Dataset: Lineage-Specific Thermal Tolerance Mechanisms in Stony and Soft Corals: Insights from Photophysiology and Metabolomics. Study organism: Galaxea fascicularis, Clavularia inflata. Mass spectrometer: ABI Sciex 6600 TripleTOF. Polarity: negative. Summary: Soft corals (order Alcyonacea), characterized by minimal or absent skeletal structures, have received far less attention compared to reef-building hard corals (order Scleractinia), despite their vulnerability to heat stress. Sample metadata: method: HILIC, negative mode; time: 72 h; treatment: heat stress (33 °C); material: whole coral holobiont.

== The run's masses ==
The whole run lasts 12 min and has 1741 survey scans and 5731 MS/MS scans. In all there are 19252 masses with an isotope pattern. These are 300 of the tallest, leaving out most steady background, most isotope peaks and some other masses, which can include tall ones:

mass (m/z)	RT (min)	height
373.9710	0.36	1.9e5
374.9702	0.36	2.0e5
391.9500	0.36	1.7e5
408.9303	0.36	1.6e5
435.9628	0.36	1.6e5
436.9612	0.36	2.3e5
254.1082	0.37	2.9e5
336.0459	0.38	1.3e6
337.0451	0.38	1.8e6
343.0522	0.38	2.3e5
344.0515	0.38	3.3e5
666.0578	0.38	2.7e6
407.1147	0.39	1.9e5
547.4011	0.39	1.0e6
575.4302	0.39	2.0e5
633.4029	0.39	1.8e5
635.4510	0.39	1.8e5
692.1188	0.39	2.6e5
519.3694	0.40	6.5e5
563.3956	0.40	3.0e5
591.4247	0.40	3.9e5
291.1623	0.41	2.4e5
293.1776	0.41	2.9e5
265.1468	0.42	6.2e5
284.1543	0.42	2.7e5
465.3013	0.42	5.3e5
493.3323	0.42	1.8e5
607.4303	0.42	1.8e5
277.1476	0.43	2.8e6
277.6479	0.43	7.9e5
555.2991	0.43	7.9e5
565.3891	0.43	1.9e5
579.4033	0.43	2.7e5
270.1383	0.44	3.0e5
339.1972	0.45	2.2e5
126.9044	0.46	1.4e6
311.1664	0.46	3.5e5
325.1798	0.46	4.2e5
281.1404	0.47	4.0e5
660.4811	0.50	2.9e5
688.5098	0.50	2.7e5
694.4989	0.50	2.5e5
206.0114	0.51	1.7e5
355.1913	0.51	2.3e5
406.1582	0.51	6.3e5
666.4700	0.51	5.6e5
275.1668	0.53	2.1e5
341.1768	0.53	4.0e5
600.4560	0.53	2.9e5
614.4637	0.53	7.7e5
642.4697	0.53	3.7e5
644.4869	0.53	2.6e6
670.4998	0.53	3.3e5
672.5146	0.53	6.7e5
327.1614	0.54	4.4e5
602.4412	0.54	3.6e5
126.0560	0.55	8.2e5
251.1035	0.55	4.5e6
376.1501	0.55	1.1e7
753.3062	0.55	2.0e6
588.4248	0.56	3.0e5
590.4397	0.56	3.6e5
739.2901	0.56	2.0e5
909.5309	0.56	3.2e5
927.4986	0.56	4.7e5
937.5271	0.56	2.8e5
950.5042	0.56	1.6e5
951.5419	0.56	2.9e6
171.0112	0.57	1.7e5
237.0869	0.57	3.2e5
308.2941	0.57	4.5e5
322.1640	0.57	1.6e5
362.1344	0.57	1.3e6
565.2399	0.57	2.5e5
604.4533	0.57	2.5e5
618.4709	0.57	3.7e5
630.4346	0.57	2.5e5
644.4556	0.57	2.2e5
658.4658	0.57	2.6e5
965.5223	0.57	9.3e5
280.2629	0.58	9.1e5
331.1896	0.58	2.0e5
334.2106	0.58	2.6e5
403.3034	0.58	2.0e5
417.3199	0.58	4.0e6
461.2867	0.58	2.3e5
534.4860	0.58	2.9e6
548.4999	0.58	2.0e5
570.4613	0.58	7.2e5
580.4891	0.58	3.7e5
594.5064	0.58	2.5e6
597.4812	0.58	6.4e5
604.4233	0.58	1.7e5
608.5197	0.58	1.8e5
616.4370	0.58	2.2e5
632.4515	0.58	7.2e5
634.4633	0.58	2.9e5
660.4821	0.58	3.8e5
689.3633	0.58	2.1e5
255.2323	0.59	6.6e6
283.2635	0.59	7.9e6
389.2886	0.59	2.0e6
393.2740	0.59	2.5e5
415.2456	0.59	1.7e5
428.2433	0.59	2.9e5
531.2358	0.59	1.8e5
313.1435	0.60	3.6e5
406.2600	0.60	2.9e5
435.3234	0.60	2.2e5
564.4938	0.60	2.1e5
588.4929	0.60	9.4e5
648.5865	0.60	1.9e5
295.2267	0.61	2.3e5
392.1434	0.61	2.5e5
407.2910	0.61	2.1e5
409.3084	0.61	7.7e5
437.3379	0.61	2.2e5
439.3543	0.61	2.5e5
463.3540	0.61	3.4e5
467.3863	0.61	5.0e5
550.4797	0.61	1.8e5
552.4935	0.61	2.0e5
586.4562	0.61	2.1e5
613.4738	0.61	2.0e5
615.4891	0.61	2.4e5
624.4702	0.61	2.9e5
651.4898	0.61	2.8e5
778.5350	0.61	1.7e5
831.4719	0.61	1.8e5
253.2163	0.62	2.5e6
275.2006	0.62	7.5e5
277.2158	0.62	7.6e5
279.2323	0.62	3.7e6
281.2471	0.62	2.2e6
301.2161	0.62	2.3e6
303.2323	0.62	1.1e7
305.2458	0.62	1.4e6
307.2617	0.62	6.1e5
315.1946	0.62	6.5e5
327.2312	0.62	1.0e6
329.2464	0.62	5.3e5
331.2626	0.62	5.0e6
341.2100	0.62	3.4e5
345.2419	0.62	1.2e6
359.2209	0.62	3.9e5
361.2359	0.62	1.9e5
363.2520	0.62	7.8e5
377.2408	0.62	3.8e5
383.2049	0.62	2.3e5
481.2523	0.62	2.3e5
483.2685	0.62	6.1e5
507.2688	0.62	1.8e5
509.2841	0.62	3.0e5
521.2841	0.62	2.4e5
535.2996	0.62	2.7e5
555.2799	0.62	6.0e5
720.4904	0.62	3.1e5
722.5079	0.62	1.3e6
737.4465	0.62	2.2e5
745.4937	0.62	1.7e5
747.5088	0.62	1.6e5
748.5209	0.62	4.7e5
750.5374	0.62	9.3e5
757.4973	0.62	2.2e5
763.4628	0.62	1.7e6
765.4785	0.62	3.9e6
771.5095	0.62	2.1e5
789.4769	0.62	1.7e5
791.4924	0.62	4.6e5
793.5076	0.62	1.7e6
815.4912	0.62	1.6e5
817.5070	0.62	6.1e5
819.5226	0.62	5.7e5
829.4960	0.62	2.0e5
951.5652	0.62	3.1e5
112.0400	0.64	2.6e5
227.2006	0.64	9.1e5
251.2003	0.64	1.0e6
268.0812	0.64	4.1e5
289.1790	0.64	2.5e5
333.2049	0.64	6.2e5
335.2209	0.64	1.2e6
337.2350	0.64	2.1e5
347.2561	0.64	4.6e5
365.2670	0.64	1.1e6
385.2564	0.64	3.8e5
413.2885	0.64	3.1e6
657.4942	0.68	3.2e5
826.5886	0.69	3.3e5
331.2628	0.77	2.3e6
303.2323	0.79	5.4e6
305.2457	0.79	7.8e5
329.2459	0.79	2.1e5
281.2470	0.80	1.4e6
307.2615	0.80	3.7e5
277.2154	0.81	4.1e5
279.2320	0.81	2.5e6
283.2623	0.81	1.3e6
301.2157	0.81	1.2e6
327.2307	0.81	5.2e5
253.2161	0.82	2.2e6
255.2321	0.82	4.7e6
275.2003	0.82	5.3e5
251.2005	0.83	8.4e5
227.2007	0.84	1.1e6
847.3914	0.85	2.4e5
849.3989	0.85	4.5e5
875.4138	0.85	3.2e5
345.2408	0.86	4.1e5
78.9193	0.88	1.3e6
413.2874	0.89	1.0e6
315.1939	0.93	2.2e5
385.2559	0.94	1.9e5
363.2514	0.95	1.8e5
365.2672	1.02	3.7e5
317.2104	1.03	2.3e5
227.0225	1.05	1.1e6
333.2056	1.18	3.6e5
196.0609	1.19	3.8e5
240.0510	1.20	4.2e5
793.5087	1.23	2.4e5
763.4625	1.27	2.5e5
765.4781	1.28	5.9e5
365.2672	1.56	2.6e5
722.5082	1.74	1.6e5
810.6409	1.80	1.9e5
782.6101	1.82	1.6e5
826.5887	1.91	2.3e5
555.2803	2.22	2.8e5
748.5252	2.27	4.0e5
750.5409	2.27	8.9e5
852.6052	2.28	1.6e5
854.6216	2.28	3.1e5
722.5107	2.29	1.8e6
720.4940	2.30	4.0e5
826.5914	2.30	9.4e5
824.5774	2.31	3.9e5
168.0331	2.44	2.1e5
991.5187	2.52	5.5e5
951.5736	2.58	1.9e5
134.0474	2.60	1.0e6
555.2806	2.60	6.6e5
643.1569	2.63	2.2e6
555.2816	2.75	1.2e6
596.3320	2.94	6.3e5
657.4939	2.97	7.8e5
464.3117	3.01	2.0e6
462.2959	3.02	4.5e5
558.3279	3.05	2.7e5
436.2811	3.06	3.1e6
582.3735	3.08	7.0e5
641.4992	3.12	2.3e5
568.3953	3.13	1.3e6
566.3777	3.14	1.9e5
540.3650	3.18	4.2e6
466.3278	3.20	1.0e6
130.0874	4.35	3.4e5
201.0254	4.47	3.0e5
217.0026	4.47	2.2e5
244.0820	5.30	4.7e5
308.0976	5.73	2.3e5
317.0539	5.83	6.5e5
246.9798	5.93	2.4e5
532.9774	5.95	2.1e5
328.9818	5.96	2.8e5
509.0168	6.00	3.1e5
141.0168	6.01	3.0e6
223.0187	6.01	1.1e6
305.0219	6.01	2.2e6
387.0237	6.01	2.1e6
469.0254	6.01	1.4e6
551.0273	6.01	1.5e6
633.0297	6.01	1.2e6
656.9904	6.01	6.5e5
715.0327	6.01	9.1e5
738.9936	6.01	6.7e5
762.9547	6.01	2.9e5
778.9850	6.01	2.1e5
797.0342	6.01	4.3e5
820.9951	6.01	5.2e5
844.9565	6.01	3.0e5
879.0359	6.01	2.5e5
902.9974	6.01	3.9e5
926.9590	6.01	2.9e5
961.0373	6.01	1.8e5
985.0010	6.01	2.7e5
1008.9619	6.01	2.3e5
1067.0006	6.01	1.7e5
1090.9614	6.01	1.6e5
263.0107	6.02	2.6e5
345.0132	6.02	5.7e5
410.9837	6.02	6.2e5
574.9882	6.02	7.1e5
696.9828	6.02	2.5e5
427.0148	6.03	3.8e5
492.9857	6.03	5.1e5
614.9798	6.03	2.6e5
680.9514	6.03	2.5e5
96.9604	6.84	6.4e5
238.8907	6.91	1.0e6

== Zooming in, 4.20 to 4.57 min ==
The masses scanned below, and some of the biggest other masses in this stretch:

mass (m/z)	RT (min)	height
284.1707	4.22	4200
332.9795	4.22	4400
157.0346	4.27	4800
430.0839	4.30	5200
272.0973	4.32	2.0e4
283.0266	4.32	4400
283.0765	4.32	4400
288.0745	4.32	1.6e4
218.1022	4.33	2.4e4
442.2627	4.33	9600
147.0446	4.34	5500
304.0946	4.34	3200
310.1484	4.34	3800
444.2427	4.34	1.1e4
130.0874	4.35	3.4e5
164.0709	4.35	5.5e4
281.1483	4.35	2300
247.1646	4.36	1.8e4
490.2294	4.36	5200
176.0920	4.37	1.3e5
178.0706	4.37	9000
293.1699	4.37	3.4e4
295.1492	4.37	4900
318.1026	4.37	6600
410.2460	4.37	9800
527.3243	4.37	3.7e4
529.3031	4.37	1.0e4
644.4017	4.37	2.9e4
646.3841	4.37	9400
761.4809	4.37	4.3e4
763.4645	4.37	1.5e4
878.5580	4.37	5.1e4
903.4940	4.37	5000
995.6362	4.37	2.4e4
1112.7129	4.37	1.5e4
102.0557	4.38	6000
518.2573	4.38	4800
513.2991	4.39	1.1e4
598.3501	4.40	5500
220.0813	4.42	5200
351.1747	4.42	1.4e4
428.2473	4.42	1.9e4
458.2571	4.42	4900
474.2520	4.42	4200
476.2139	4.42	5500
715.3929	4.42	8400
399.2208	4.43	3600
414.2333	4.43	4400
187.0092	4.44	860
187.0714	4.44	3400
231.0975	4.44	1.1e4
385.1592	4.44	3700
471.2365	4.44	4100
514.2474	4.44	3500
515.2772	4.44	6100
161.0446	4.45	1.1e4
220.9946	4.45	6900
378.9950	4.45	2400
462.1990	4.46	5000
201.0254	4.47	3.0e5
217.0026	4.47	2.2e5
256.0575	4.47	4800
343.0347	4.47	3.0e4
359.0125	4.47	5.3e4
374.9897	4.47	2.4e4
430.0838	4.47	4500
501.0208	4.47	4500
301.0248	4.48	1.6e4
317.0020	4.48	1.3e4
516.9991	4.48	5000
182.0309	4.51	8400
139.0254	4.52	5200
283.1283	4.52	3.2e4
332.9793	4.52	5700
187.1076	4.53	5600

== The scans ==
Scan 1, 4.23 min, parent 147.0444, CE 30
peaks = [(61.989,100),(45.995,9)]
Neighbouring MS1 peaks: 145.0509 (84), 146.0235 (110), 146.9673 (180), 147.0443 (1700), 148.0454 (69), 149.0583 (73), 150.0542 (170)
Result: Ion formula probably C9H7O2-. Much of the strong signal is not assigned to this ion.

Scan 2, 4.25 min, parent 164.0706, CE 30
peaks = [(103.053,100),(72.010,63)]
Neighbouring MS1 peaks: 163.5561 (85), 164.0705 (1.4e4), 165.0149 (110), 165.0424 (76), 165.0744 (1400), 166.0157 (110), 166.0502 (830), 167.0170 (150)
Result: The ion is C9H10NO2-. A better scan would help confirm this. Much of the strong signal is not assigned to this ion.

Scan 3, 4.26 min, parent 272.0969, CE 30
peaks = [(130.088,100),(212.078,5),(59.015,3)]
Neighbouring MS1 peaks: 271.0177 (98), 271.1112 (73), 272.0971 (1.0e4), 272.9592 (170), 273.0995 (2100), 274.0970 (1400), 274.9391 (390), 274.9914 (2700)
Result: Formula candidates: C8H18NO9- 0.52. If C8H18NO9-: fragment formulas: 212.078 C6H14NO7-, 130.088 C6H12NO2-.

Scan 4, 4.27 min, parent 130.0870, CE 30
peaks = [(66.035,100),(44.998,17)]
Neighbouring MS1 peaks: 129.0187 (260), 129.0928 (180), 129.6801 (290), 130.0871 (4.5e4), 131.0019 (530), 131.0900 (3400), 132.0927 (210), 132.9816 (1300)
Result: The ion is C6H12NO2-. This ion alone may not settle the call. (p = 0.91).
Peak formulas, by exact mass:
66.035 = C4H4N-
44.998 = CHO2-

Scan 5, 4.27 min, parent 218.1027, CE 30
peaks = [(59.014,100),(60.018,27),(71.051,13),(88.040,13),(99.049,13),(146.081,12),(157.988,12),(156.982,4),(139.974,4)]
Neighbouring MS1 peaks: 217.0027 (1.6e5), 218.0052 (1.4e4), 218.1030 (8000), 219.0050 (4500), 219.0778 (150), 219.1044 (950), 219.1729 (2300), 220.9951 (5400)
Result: [M-H]- of C9H17NO5, probably pantothenic acid, CC(C)(CO)C(O)C(=O)NCCC(=O)O. (p = 0.78) The spectrum may be mixed.
Peak formulas, by exact mass:
146.081 = C6H12NO3- (piece *NC(=O)C(O)C(C)(C)CO)
88.040 = C3H6NO2-
71.051 = C4H7O- (piece *C(C)(C)CO)
59.014 = C2H3O2- acetate or sugar cross-ring ion
Structure candidates for C9H17NO5 [M-H]-, most likely first:
pantothenic acid, CC(C)(CO)C(O)C(=O)NCCC(=O)O 78%
CC(C)(CO)C(O)C(=O)OCCC(N)=O 4%
none of these 18%

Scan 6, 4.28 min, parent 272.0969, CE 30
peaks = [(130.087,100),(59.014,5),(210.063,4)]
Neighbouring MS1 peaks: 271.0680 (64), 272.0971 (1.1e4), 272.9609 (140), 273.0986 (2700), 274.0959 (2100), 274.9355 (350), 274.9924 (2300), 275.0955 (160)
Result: Formula candidates: C8H18NO9- 0.75. If C8H18NO9-: fragment formulas: 130.087 C6H12NO2-, 59.014 C2H3O2-.

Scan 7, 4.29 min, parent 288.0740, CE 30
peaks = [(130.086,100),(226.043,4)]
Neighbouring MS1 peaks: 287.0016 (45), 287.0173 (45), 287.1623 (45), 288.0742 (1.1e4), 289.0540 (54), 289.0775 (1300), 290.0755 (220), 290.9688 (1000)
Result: Formula candidates: C8H18NO8S- 0.15.

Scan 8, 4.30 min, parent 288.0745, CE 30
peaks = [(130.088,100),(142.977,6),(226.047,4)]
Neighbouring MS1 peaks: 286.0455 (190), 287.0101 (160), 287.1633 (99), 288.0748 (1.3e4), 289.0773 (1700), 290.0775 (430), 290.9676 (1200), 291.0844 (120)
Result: Formula candidates: C8H20NO6P2- 0.49.

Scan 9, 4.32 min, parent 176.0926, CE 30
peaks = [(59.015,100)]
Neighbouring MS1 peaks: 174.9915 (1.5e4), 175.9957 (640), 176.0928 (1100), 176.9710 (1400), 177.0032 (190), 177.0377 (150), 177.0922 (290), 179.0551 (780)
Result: The ion is C7H14NO4-. This ion alone may not settle the call. Much of the strong signal is not assigned to this ion.

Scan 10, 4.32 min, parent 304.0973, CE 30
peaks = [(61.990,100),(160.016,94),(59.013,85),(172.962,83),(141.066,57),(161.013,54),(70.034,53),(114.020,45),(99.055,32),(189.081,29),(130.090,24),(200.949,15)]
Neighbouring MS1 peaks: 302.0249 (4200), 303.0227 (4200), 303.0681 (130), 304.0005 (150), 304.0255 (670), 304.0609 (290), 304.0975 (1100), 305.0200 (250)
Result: Small ions: 114.020 C4H4NO3-, 59.013 C2H3O2-. The spectrum may be mixed.

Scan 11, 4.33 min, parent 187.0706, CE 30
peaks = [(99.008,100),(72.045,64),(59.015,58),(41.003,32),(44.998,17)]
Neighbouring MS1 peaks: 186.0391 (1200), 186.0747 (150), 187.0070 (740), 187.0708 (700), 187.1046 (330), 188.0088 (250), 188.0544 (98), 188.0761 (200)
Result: Small ions: 72.045 C3H6NO-, 59.015 C2H3O2-, 41.003 C2HO-. The spectrum may be mixed.

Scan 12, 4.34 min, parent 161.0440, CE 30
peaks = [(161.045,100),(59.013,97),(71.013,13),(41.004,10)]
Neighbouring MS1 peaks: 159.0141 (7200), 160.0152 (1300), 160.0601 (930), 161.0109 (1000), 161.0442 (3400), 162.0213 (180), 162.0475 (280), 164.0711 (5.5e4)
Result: Likely formula C6H10O5 ([M-H]-, ion C6H9O5-). (p = 0.91).
Peak formulas, by exact mass:
161.045 = precursor
71.013 = C3H3O2-
59.013 = C2H3O2-
41.004 = C2HO-
Structure candidates for C6H10O5 [M-H]-, most likely first:
2,5-Anhydro-mannose, O=CC1OC(CO)C(O)C1O 10%
1-Deoxy-erythro-hexo-2,3-diulose, CC(=O)C1(O)OCC(O)C1O 6%
2-deoxy-glucono-1,5-lactone, O=C1CC(O)C(O)C(CO)O1 5%
none of these 79%

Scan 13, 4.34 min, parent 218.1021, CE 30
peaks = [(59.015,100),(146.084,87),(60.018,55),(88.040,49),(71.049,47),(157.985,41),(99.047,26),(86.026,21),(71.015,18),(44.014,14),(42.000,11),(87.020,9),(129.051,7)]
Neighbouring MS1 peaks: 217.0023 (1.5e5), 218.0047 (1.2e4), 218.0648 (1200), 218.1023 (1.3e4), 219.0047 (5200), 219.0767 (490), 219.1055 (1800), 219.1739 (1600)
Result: [M-H]- of C9H17NO5, probably pantothenic acid, CC(C)(CO)C(O)C(=O)NCCC(=O)O. (p = 0.77) Likely class: Organooxygen compounds. The spectrum may be mixed.
Peak formulas, by exact mass:
99.047 = C5H7O2-
88.040 = C3H6NO2-
86.026 = C3H4NO2-
71.049 = C4H7O- (piece *C(C)(C)CO)
71.015 = C3H3O2-
59.015 = C2H3O2- acetate or sugar cross-ring ion
44.014 = CH2NO-
42.000 = CNO- cyanate
Structure candidates for C9H17NO5 [M-H]-, most likely first:
pantothenic acid, CC(C)(CO)C(O)C(=O)NCCC(=O)O 77%
CC(C)(CO)C(O)C(=O)OCCC(N)=O 4%
none of these 19%

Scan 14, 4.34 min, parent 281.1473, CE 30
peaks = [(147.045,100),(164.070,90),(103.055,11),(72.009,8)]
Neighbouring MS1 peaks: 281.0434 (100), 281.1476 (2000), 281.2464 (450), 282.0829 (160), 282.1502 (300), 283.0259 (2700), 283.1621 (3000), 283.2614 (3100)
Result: Formula candidates: C14H21N2O4- 0.45. Small ions: 72.009 C2H2NO2-.

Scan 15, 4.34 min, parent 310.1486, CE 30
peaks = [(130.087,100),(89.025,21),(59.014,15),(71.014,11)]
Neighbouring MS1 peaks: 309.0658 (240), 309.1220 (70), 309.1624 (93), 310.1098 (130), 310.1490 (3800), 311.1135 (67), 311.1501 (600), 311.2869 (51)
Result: Ion formula probably C12H24NO8-. (p = 0.83).
Peak formulas, by exact mass:
130.087 = C6H12NO2-
89.025 = C3H5O3-
71.014 = C3H3O2-
59.014 = C2H3O2-

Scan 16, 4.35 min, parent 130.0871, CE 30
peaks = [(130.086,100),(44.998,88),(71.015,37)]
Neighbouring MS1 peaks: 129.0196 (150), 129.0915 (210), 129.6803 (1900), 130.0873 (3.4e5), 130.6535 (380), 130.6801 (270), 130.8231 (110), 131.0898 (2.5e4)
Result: The ion is C6H12NO2-. This ion alone may not settle the call. (p = 0.90).
Peak formulas, by exact mass:
130.086 = precursor
44.998 = CHO2-

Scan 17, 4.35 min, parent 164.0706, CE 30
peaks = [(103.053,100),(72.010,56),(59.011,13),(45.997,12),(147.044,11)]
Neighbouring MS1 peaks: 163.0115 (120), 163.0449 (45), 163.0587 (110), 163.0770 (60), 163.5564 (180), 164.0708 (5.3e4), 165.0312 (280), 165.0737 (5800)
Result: The ion is C9H10NO2-. A better scan would help confirm this. Much of the strong signal is not assigned to this ion.

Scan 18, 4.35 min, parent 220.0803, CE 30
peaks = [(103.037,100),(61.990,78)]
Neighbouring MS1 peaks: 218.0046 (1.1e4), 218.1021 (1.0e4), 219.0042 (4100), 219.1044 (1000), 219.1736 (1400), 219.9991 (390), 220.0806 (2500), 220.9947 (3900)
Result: The ion is C8H14NO6-. A better scan would help confirm this. Much of the strong signal is not assigned to this ion.

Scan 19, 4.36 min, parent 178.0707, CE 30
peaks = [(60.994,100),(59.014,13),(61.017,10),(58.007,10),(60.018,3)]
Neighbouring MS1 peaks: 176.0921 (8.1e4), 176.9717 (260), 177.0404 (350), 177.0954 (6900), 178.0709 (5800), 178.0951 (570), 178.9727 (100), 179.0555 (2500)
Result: The ion is C6H12NO5-. (p = 0.99).
Peak formulas, by exact mass:
60.994 = CHO3-
59.014 = C2H3O2-

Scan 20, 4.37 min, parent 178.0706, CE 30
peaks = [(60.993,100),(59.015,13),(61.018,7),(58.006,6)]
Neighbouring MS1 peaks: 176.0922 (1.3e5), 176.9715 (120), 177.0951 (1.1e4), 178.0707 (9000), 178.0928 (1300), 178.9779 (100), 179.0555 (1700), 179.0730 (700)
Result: The ion is C6H12NO5-. (p = 0.99).
Peak formulas, by exact mass:
60.993 = CHO3-
59.015 = C2H3O2-

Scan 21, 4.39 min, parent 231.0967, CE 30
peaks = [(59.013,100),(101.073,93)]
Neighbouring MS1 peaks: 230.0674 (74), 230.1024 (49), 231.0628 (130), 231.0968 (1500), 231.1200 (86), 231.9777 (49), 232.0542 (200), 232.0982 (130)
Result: Likely formula C9H16N2O5 ([M-H]-, ion C9H15N2O5-). A better scan would help confirm this. (p = 0.78).
Peak formulas, by exact mass:
101.073 = C4H9N2O-
59.013 = C2H3O2-

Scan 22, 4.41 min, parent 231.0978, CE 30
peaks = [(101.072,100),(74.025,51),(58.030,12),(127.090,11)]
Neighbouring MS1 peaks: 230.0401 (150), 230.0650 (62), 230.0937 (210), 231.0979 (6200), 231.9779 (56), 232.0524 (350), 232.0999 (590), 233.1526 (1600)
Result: Likely formula C9H16N2O5 ([M-H]-, ion C9H15N2O5-). (p = 0.76). Likely class: Carboxylic acids and derivatives.
Peak formulas, by exact mass:
101.072 = C4H9N2O-
74.025 = C2H4NO2-
58.030 = C2H4NO-

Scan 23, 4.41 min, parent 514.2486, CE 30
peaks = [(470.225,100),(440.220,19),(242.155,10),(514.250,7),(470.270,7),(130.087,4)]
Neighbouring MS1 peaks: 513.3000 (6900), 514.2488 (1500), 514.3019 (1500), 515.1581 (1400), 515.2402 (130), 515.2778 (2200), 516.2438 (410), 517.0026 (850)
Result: Formula candidates: C25H42NO6P2- 0.17. The spectrum may be mixed.

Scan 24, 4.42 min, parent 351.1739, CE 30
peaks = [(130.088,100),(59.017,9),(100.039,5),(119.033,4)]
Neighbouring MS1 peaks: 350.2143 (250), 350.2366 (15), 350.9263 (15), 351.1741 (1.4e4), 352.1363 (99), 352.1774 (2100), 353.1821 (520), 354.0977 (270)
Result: Ion formula probably C14H27N2O8-. (p = 0.52).
Peak formulas, by exact mass:
130.088 = C6H12NO2-
119.033 = C4H7O4-
100.039 = C4H6NO2-

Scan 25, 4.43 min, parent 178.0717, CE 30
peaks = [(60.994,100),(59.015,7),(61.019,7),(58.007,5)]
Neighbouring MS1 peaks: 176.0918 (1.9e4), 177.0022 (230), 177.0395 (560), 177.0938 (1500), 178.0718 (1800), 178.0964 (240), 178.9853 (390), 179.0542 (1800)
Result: The ion is C6H12NO5-. (p = 0.99).
Peak formulas, by exact mass:
60.994 = CHO3-
59.015 = C2H3O2-

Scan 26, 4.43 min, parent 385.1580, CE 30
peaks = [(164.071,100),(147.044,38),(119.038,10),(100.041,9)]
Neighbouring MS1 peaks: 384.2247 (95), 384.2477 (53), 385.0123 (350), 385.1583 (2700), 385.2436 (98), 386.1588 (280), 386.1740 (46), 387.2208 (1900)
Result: Ion formula probably C17H25N2O8-. (p = 0.59).
Peak formulas, by exact mass:
164.071 = C9H10NO2-
147.044 = C9H7O2-
100.041 = C4H6NO2-

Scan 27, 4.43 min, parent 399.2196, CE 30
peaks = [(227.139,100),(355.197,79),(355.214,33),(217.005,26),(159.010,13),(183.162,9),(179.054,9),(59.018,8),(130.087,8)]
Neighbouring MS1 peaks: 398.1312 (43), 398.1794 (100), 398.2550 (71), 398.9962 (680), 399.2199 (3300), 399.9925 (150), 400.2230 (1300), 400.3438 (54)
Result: Likely formula C18H32N4O6 ([M-H]-, ion C18H31N4O6-). A better scan would help confirm this. (p = 0.90).
Peak formulas, by exact mass:
355.197 = C16H27N4O5-
227.139 = C11H19N2O3-
183.162 = C9H19N4-
130.087 = C6H12NO2-

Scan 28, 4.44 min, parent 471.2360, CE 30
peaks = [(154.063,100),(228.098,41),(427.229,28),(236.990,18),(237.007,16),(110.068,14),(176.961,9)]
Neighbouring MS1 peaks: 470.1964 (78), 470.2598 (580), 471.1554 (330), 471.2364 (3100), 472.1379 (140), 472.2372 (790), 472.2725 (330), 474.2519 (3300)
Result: Formula candidates: C19H41N2O7P2- 0.10.

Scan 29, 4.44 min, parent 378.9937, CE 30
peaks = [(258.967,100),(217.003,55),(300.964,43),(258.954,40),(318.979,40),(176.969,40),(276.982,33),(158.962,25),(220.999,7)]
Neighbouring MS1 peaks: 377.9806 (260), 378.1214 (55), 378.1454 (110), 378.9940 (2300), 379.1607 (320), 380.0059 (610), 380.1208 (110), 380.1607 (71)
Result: Likely inorganic or metal-containing ion. A better scan would help confirm this. (p = 0.78)

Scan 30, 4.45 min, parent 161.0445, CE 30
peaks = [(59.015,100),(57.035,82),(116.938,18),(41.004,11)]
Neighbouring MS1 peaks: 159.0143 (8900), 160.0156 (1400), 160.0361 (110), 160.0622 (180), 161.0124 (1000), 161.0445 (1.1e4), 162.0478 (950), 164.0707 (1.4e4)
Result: Likely formula C6H10O5 ([M-H]-, ion C6H9O5-). (p = 0.98).
Peak formulas, by exact mass:
59.015 = C2H3O2-
57.035 = C3H5O-
41.004 = C2HO-
Structure candidates for C6H10O5 [M-H]-, most likely first:
Meglutol, CC(O)(CC(=O)O)CC(=O)O 28%
3-hydroxy-4-methoxy-3-methyl-4-oxobutanoic acid, COC(=O)C(C)(O)CC(=O)O 5%
none of these 67%

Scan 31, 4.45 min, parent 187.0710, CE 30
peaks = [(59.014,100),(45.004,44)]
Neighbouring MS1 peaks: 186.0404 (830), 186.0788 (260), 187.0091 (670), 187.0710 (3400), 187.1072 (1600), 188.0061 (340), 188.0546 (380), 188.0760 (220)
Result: Likely formula C7H12N2O4 ([M-H]-, ion C7H11N2O4-). A better scan would help confirm this. (p = 0.85).
Peak formulas, by exact mass:
59.014 = C2H3O2-
Structure candidates for C7H12N2O4 [M-H]-, most likely first:
Aceglutamide, CC(=O)NC(CCC(N)=O)C(=O)O 38%
N-hydroxy-3-(6-oxooxazinan-3-yl)propanamide, O=C(CCC1CCC(=O)ON1)NO 10%
1-(3-acetyl-4,5-dihydroxyimidazolidin-1-yl)ethanone, CC(=O)N1CN(C(C)=O)C(O)C1O 4%
none of these 48%

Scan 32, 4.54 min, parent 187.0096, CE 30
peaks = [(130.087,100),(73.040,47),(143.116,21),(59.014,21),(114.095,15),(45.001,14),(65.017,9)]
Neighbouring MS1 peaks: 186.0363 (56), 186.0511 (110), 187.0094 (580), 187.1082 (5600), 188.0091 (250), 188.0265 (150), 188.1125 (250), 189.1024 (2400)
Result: Unassigned. The spectrum may be mixed.

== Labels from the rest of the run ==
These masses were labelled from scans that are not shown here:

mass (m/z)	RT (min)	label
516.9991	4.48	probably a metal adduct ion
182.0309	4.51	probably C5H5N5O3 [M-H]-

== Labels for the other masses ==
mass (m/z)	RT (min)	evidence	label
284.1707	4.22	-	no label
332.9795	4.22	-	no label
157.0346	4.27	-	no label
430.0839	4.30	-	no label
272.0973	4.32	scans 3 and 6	no label
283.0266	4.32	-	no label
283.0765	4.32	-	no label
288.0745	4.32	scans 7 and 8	no label
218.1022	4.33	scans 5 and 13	likely pantothenic acid, C9H17NO5 [M-H]- (the spectrum may be mixed)
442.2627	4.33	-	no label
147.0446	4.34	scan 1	tentatively C9H7O2- (the spectrum may be mixed)
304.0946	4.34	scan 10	no label
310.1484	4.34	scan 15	tentatively C12H24NO8-
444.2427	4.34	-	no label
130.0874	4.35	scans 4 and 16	probably C6H12NO2-
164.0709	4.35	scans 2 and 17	probably C9H10NO2- (the spectrum may be mixed)
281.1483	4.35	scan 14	no label
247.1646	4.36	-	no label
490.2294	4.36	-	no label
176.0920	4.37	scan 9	probably C7H14NO4- (the spectrum may be mixed)
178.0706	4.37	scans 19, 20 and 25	C6H12NO5-
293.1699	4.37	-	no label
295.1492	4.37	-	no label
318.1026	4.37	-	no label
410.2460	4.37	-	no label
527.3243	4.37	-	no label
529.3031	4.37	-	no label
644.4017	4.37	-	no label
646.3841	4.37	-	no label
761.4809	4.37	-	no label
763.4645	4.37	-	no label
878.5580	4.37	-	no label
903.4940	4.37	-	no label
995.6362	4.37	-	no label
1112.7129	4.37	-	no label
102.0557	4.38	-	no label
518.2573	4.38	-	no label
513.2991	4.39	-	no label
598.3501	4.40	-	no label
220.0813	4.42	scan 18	probably C8H14NO6- (the spectrum may be mixed)
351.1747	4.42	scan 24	tentatively C14H27N2O8-
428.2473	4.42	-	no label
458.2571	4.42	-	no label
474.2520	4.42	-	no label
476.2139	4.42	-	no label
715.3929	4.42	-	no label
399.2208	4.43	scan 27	probably C18H32N4O6 [M-H]-
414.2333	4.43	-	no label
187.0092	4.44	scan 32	no label
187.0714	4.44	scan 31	probably C7H12N2O4 [M-H]-
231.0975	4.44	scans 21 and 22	probably C9H16N2O5 [M-H]-
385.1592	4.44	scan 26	tentatively C17H25N2O8-
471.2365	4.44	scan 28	no label
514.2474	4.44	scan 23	no label
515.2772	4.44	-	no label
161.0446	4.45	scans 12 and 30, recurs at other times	probably C6H10O5 [M-H]- (perhaps background, or a peak's tail)
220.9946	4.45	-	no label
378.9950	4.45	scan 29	probably an inorganic or metal-containing ion
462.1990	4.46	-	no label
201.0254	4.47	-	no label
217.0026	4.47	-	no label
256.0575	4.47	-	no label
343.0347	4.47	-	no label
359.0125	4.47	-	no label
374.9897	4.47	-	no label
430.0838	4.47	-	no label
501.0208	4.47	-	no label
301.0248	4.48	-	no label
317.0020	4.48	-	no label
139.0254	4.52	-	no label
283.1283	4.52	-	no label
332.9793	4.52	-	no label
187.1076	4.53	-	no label